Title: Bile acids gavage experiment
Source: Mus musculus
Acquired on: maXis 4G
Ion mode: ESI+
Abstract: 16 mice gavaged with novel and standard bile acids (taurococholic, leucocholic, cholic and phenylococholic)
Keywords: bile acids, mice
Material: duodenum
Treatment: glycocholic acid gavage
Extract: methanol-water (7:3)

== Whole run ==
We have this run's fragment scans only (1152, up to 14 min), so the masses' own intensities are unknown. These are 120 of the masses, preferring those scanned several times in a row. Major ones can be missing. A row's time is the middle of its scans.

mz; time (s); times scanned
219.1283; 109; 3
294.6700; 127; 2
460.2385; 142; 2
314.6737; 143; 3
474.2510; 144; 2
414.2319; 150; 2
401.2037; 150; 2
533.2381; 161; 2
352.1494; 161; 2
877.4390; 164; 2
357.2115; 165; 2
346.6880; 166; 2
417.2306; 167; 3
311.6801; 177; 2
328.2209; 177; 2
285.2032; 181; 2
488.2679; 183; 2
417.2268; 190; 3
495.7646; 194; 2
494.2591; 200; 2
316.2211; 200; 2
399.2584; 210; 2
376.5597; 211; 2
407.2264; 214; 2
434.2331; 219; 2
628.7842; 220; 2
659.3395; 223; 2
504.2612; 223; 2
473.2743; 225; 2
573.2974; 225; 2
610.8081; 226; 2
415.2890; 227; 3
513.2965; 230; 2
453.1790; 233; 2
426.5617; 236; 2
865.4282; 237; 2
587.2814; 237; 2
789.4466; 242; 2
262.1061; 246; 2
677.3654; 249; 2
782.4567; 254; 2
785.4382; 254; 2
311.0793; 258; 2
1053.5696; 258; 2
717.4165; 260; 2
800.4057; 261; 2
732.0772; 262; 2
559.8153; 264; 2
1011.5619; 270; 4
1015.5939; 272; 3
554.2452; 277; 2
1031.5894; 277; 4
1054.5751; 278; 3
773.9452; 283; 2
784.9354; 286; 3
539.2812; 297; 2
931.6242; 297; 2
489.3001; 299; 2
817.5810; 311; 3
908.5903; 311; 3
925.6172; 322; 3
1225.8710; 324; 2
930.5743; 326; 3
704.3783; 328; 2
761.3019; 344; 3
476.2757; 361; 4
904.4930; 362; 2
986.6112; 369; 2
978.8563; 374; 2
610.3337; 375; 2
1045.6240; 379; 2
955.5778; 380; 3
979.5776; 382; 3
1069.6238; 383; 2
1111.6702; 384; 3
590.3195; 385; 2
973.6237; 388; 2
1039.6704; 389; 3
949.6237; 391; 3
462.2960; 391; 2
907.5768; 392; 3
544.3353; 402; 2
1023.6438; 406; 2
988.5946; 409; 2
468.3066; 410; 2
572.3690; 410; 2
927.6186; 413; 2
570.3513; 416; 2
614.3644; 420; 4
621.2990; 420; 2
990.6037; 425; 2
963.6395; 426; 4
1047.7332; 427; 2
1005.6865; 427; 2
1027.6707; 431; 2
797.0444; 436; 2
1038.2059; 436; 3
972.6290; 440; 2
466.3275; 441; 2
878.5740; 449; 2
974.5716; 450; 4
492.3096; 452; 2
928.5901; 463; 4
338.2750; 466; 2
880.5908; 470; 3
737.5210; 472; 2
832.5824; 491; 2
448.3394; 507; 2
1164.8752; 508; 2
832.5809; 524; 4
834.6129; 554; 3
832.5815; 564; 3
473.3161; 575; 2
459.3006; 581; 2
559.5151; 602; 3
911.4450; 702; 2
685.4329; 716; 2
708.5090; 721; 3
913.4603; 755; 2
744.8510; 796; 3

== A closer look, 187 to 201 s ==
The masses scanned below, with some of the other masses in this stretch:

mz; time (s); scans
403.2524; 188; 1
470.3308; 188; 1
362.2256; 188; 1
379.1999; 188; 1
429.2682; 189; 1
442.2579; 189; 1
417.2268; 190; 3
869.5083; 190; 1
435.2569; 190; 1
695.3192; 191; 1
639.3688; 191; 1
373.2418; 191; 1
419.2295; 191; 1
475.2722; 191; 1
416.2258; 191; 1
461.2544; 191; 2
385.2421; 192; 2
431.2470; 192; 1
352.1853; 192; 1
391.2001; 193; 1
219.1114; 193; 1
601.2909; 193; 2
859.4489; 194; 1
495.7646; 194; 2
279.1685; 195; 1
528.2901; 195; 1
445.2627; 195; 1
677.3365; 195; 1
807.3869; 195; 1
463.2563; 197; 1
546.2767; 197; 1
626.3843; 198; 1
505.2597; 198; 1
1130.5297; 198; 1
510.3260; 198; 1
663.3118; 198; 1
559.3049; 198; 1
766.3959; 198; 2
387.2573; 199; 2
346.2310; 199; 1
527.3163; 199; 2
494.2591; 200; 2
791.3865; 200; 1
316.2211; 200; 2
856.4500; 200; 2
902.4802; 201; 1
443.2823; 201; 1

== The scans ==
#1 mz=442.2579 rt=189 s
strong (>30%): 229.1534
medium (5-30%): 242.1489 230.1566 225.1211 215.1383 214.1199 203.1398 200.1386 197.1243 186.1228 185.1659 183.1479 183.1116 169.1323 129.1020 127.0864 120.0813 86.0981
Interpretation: Fragments with one fitting formula: 129.1020 C6H13N2O+, 127.0864 C6H11N2O+, 120.0813 C8H10N+. No formula scored well. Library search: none.

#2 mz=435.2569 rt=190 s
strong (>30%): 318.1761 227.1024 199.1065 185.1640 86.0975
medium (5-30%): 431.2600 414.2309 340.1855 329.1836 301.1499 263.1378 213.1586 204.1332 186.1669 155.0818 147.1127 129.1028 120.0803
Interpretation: Tentative composition C22H35N4O5+. This spectrum alone may not be enough to confirm it. (p = 0.53).
Assigned peaks: 340.1855 C16H26N3O5+ loss of C6H9N; 301.1499 C12H21N4O5+; 263.1378 C14H19N2O3+; 227.1024 C10H15N2O4+; 213.1586 C11H21N2O2+; 204.1332 C8H18N3O3+; 185.1640 C10H21N2O+; 155.0818 C7H11N2O2+; 147.1127 C6H15N2O2+; 129.1028 C6H13N2O+; 120.0803 C8H10N+

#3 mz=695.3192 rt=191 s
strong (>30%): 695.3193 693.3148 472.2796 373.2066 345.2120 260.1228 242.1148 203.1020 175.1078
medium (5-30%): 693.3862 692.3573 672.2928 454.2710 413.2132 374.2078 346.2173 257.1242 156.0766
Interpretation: Fragments with one fitting formula: 156.0766 C6H10N3O2+. No formula scored well. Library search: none.

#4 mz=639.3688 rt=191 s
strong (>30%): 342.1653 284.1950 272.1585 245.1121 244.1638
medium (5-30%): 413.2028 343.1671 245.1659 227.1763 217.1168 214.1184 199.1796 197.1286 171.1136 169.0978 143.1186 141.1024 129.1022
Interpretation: C30H51N6O9+; most likely C30H50N6O9 as [M+H]+. No structure assigned. A better scan would help confirm this. (p = 0.90).
Assigned peaks: 413.2028 C18H29N4O7+; 342.1653 C15H24N3O6+; 284.1950 C12H24N6O2+•; 272.1585 C10H20N6O3+•; 245.1121 C10H17N2O5+; 214.1184 C9H16N3O3+; 199.1796 C11H23N2O+; 197.1286 C10H17N2O2+; 169.0978 C8H13N2O2+; 143.1186 C7H15N2O+; 141.1024 C7H13N2O+; 129.1022 C6H13N2O+

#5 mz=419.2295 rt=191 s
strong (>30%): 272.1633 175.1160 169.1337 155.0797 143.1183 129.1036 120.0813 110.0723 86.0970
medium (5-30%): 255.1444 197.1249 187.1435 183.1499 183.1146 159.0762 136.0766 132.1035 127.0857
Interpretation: Fragments with one fitting formula: 169.1337 C9H17N2O+, 159.0762 C6H11N2O3+, 143.1183 C7H15N2O+. No formula scored well. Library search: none.

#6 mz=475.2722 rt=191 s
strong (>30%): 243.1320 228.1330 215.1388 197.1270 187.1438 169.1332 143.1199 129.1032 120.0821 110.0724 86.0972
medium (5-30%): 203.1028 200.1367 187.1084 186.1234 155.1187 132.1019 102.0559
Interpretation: Fragments with one fitting formula: 169.1332 C9H17N2O+, 132.1019 C6H14NO2+. No formula scored well. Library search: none.

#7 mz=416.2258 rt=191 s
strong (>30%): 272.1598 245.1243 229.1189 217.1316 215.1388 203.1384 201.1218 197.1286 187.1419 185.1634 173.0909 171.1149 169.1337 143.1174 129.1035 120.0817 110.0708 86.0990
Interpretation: Fragments with one fitting formula: 169.1337 C9H17N2O+, 143.1174 C7H15N2O+, 110.0708 C5H8N3+. Commonly read as 110.0708 (histidine immonium), though other structures fit. No formula scored well. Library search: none.

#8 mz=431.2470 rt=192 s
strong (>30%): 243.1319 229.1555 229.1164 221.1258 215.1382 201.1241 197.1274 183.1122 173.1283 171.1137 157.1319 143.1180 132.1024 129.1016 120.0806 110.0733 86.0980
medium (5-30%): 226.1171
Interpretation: C19H35N4O7+; most likely C19H34N4O7 as [M+H]+. No structure assigned. A better scan would help confirm this. (p = 0.81).
Assigned peaks: 215.1382 C10H19N2O3+; 201.1241 C9H17N2O3+; 197.1274 C10H17N2O2+; 183.1122 C9H15N2O2+; 173.1283 C8H17N2O2+; 143.1180 C7H15N2O+; 132.1024 C6H14NO2+; 129.1016 C6H13N2O+; 120.0806 C8H10N+

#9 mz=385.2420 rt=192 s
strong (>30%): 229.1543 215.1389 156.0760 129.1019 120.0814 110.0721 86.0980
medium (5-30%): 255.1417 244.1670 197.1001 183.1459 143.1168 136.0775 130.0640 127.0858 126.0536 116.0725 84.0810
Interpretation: Fragments with one fitting formula: 156.0760 C6H10N3O2+, 129.1019 C6H13N2O+, 84.0810 C5H10N+. Commonly read as 84.0810 (lysine or pipecolate immonium), though other structures fit. No formula scored well. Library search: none.

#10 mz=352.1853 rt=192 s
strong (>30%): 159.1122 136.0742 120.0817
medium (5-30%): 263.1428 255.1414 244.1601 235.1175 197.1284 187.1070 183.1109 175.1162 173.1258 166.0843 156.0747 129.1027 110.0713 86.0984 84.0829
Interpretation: C17H26N3O5+; most likely C17H25N3O5 as [M+H]+. No structure assigned.

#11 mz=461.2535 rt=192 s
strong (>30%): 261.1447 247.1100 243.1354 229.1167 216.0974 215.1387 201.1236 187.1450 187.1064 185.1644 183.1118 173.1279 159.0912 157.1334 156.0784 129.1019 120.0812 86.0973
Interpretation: Fragments with one fitting formula: 159.0912 C10H11N2+, 157.1334 C8H17N2O+, 129.1019 C6H13N2O+, 120.0812 C8H10N+. Commonly read as 159.0912 (tryptophan immonium), 120.0812 (phenylalanine immonium), though other structures fit. No formula scored well. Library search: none.

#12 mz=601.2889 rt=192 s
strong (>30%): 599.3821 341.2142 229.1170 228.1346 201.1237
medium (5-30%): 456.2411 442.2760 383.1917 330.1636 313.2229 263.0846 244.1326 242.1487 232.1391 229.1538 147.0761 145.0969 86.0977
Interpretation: Fragments with one fitting formula: 147.0761 C5H11N2O3+, 145.0969 C6H13N2O2+. No formula scored well. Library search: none.

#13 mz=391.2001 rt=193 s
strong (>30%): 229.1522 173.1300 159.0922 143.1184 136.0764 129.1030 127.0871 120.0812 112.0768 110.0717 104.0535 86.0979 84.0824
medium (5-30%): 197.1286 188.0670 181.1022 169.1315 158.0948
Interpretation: Tentative composition C24H27N2O3+. Another ion of the same compound would help confirm this. (p = 0.52).
Assigned peaks: 197.1286 C10H17N2O2+; 159.0922 C10H11N2+; 143.1184 C7H15N2O+; 136.0764 C8H10NO+; 129.1030 C6H13N2O+; 127.0871 C6H11N2O+; 120.0812 C8H10N+

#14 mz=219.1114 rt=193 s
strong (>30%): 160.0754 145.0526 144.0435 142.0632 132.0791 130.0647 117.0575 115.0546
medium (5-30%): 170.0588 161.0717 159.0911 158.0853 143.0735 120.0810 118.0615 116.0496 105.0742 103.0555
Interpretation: C12H15N2O2+; most likely C12H14N2O2 as [M+H]+. No structure assigned. (p = 0.88).
Assigned peaks: 161.0717 C9H9N2O+ loss of C3H6O; 160.0754 C10H10NO+ loss of C2H5NO; 159.0911 C10H11N2+ loss of C2H4O2; 145.0526 C9H7NO+•; 144.0435 C9H6NO+ loss of C3H9NO; 143.0735 C10H9N+•; 130.0647 C9H8N+ loss of C3H7NO2; 120.0810 C8H10N+ loss of C4H5NO2; 117.0575 C8H7N+•; 116.0496 C8H6N+; 115.0546 C9H7+

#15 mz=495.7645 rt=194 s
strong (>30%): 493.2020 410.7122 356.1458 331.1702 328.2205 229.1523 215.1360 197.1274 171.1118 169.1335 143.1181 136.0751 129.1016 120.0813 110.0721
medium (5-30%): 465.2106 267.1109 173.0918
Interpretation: Fragments with one fitting formula: 173.0918 C7H13N2O3+, 169.1335 C9H17N2O+, 143.1181 C7H15N2O+. No formula scored well. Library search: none.

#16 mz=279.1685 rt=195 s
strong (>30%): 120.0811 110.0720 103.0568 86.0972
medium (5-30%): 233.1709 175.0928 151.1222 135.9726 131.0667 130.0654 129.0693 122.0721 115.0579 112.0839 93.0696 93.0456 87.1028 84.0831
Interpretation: C15H23N2O3+; most likely C15H22N2O3 as [M+H]+. No structure assigned. (p = 0.83). Class: Carboxylic acids and derivatives.
Ranked candidates for C15H22N2O3 [M+H]+: H-Leu-Phe-OH, CC(C)CC(N)C(=O)NC(Cc1ccccc1)C(=O)O (0.07); H-Phe-Leu-OH, CC(C)CC(NC(=O)C(N)Cc1ccccc1)C(=O)O (0.04); something else (0.89)
Assigned peaks: 151.1222 C9H15N2+; 130.0654 C9H8N+; 129.0693 C10H9+; 120.0811 C8H10N+; 93.0696 C7H9+; 86.0972 C5H12N+

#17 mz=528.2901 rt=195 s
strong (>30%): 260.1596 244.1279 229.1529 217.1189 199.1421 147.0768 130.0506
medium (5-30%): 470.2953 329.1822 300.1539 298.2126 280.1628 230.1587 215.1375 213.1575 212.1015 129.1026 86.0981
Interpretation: Fragments with one fitting formula: 147.0768 C5H11N2O3+, 129.1026 C6H13N2O+. No formula scored well. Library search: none.

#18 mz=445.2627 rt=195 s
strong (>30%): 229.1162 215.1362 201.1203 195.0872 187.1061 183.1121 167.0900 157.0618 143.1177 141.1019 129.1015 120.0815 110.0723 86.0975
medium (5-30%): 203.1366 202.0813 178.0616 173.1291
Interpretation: C20H37N4O7+; most likely C20H36N4O7 as [M+H]+. No structure assigned. A better scan would help confirm this. (p = 0.78).
Assigned peaks: 202.0813 C7H12N3O4+; 195.0872 C8H11N4O2+; 183.1121 C9H15N2O2+; 178.0616 C8H8N3O2+; 173.1291 C8H17N2O2+; 143.1177 C7H15N2O+; 141.1019 C7H13N2O+; 129.1015 C6H13N2O+; 120.0815 C8H10N+

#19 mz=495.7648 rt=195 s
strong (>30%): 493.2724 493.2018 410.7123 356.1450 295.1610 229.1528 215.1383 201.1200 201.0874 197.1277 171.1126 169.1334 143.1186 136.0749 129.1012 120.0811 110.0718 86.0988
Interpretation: Fragments with one fitting formula: 171.1126 C8H15N2O2+, 169.1334 C9H17N2O+, 120.0811 C8H10N+. Commonly read as 120.0811 (phenylalanine immonium), though other structures fit. No formula scored well. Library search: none.

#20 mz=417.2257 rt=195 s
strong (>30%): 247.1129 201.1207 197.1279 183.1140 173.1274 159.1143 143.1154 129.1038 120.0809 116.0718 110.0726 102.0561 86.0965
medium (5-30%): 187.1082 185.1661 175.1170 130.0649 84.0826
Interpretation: Fragments with one fitting formula: 130.0649 C9H8N+, 120.0809 C8H10N+, 86.0965 C5H12N+. Commonly read as 130.0649 (indole methylene), 120.0809 (phenylalanine immonium), 86.0965 (leucine or isoleucine immonium), though other structures fit. No formula scored well. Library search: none.

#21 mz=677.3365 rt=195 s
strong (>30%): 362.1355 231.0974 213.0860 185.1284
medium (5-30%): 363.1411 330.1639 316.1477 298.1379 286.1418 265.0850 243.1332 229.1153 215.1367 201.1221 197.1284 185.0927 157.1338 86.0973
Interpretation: Fragments with one fitting formula: 157.1338 C8H17N2O+. No formula scored well. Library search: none.

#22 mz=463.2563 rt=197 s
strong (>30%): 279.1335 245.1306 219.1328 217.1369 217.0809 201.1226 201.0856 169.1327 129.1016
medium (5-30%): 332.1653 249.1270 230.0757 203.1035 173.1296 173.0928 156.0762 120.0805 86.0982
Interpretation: Tentative composition C20H39N4O6S+. (p = 0.52).
Assigned peaks: 245.1306 C11H21N2O2S+; 230.0757 C14H14OS+•; 219.1328 C9H19N2O4+; 217.1369 C10H21N2OS+; 217.0809 C8H13N2O5+; 201.1226 C9H17N2O3+; 173.0928 C7H13N2O3+; 169.1327 C9H17N2O+; 156.0762 C6H10N3O2+; 129.1016 C6H13N2O+; 120.0805 C8H10N+

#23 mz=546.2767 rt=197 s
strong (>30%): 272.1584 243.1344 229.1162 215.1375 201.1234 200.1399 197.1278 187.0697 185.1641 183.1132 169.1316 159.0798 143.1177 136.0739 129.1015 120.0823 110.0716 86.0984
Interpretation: Fragments with one fitting formula: 143.1177 C7H15N2O+. No formula scored well. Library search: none.

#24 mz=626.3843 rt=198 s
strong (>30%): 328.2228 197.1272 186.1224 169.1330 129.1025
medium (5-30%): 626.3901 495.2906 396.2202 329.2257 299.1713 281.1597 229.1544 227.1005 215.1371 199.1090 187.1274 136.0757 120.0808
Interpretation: C29H52N7O8+; most likely C29H51N7O8 as [M+H]+. No structure assigned. (p = 0.83).
Assigned peaks: 626.3901 C29H52N7O8+ precursor; 495.2906 C23H39N6O6+; 396.2202 C13H30N7O7+; 299.1713 C13H23N4O4+; 229.1544 C11H21N2O3+; 197.1272 C8H15N5O+•; 169.1330 C9H17N2O+; 136.0757 C8H10NO+; 129.1025 C6H13N2O+; 120.0808 C8H10N+

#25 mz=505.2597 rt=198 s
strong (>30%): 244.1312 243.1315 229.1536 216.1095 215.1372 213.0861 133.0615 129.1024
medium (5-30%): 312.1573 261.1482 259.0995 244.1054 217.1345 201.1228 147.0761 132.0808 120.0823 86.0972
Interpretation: Fragments with one fitting formula: 147.0761 C5H11N2O3+, 132.0808 C9H10N+, 129.1024 C6H13N2O+. No formula scored well. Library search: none.

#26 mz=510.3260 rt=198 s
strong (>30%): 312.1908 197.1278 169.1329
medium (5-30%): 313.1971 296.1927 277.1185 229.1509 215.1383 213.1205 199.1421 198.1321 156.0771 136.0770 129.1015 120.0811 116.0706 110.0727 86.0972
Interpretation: Tentatively CC(C)C(N)C(=O)NC(C(=O)N1CCCC1C(=O)NC(C(=O)N1CCCC1C(=O)O)C(C)C)C(C)C or a related isomer (C25H43N5O6, [M+H]+). (p = 0.51). Class: Polypeptides.
Ranked candidates for C25H43N5O6 [M+H]+: CC(C)C(N)C(=O)NC(C(=O)N1CCCC1C(=O)NC(C(=O)N1CCCC1C(=O)O)C(C)C)C(C)C (0.41); CC(C)C(N)C(=O)NC(C(=O)NC(C(=O)N1CCCC1C(=O)N1CCCC1C(=O)O)C(C)C)C(C)C (0.07); CC(C)C(NC(=O)C1CCCN1)C(=O)NC(C(=O)NC(C(=O)N1CCCC1C(=O)O)C(C)C)C(C)C (in silico) (0.03); something else (0.49)
Assigned peaks: 312.1908 C15H26N3O4+; 296.1927 C10H26N5O5+; 277.1185 C14H17N2O4+; 215.1383 C10H19N2O3+; 197.1278 C10H17N2O2+; 169.1329 C9H17N2O+; 156.0771 C6H10N3O2+; 129.1015 C6H13N2O+; 120.0811 C8H10N+; 116.0706 C5H10NO2+; 86.0972 C5H12N+

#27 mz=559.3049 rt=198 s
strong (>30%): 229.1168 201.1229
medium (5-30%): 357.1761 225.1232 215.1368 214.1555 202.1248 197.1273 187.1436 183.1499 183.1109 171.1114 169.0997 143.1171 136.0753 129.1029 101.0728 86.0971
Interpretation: C24H43N6O9+; most likely C24H42N6O9 as [M+H]+. No structure assigned. (p = 0.70).
Assigned peaks: 357.1761 C15H25N4O6+; 229.1168 C8H15N5O3+•; 225.1232 C11H17N2O3+; 214.1555 C10H20N3O2+; 201.1229 C9H17N2O3+; 187.1436 C9H19N2O2+; 183.1499 C10H19N2O+; 183.1109 C7H13N5O+•; 143.1171 C7H15N2O+; 136.0753 C8H10NO+; 129.1029 C6H13N2O+; 86.0971 C5H12N+

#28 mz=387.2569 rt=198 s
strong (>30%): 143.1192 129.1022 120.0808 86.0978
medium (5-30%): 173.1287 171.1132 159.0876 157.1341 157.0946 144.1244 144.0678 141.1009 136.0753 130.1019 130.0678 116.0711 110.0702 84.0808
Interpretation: Fragments with one fitting formula: 173.1287 C8H17N2O2+, 136.0753 C8H10NO+, 129.1022 C6H13N2O+, 120.0808 C8H10N+, 116.0711 C5H10NO2+, 84.0808 C5H10N+. Commonly read as 136.0753 (tyrosine immonium), 120.0808 (phenylalanine immonium), though other structures fit. No formula scored well. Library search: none.

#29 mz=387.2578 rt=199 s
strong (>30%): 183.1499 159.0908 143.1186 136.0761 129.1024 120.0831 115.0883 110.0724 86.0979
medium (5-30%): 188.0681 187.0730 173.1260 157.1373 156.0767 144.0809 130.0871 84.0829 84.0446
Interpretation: Fragments with one fitting formula: 156.0767 C6H10N3O2+, 144.0809 C10H10N+, 136.0761 C8H10NO+, 129.1024 C6H13N2O+, 84.0446 C4H6NO+. Commonly read as 136.0761 (tyrosine immonium), 84.0446 (glutamate or glutamine fragment), though other structures fit. No formula scored well. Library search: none.

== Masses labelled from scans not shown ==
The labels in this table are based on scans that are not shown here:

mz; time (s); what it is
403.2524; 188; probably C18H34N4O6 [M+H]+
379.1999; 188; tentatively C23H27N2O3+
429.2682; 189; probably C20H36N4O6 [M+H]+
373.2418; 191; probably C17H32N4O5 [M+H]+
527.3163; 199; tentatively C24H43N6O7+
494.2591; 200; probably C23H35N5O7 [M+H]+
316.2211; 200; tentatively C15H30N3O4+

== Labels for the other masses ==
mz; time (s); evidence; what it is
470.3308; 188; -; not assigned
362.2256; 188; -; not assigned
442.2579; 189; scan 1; not assigned
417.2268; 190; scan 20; not assigned
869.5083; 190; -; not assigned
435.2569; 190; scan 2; tentatively C22H35N4O5+
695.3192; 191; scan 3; not assigned
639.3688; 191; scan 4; probably C30H50N6O9 [M+H]+
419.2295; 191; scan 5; not assigned
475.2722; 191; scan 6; not assigned
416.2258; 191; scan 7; not assigned
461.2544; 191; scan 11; not assigned
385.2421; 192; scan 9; not assigned
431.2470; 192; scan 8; probably C19H34N4O7 [M+H]+
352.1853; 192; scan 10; probably C17H25N3O5 [M+H]+
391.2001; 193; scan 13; tentatively C24H27N2O3+
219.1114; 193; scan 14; probably C12H14N2O2 [M+H]+
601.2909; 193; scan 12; not assigned
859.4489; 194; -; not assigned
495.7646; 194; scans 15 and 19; not assigned
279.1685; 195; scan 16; probably C15H22N2O3 [M+H]+
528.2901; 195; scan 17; not assigned
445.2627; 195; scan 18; probably C20H36N4O7 [M+H]+
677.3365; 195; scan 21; not assigned
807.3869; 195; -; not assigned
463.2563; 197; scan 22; tentatively C20H39N4O6S+
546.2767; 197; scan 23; not assigned
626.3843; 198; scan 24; probably C29H51N7O8 [M+H]+
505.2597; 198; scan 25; not assigned
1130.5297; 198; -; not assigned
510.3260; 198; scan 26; tentatively CC(C)C(N)C(=O)NC(C(=O)N1CCCC1C(=O)NC(C(=O)N1CCCC1C(=O)O)C(C)C)C(C)C or an isomer, C25H43N5O6 [M+H]+
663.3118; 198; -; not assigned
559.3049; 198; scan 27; probably C24H42N6O9 [M+H]+
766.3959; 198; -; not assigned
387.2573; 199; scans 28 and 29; not assigned
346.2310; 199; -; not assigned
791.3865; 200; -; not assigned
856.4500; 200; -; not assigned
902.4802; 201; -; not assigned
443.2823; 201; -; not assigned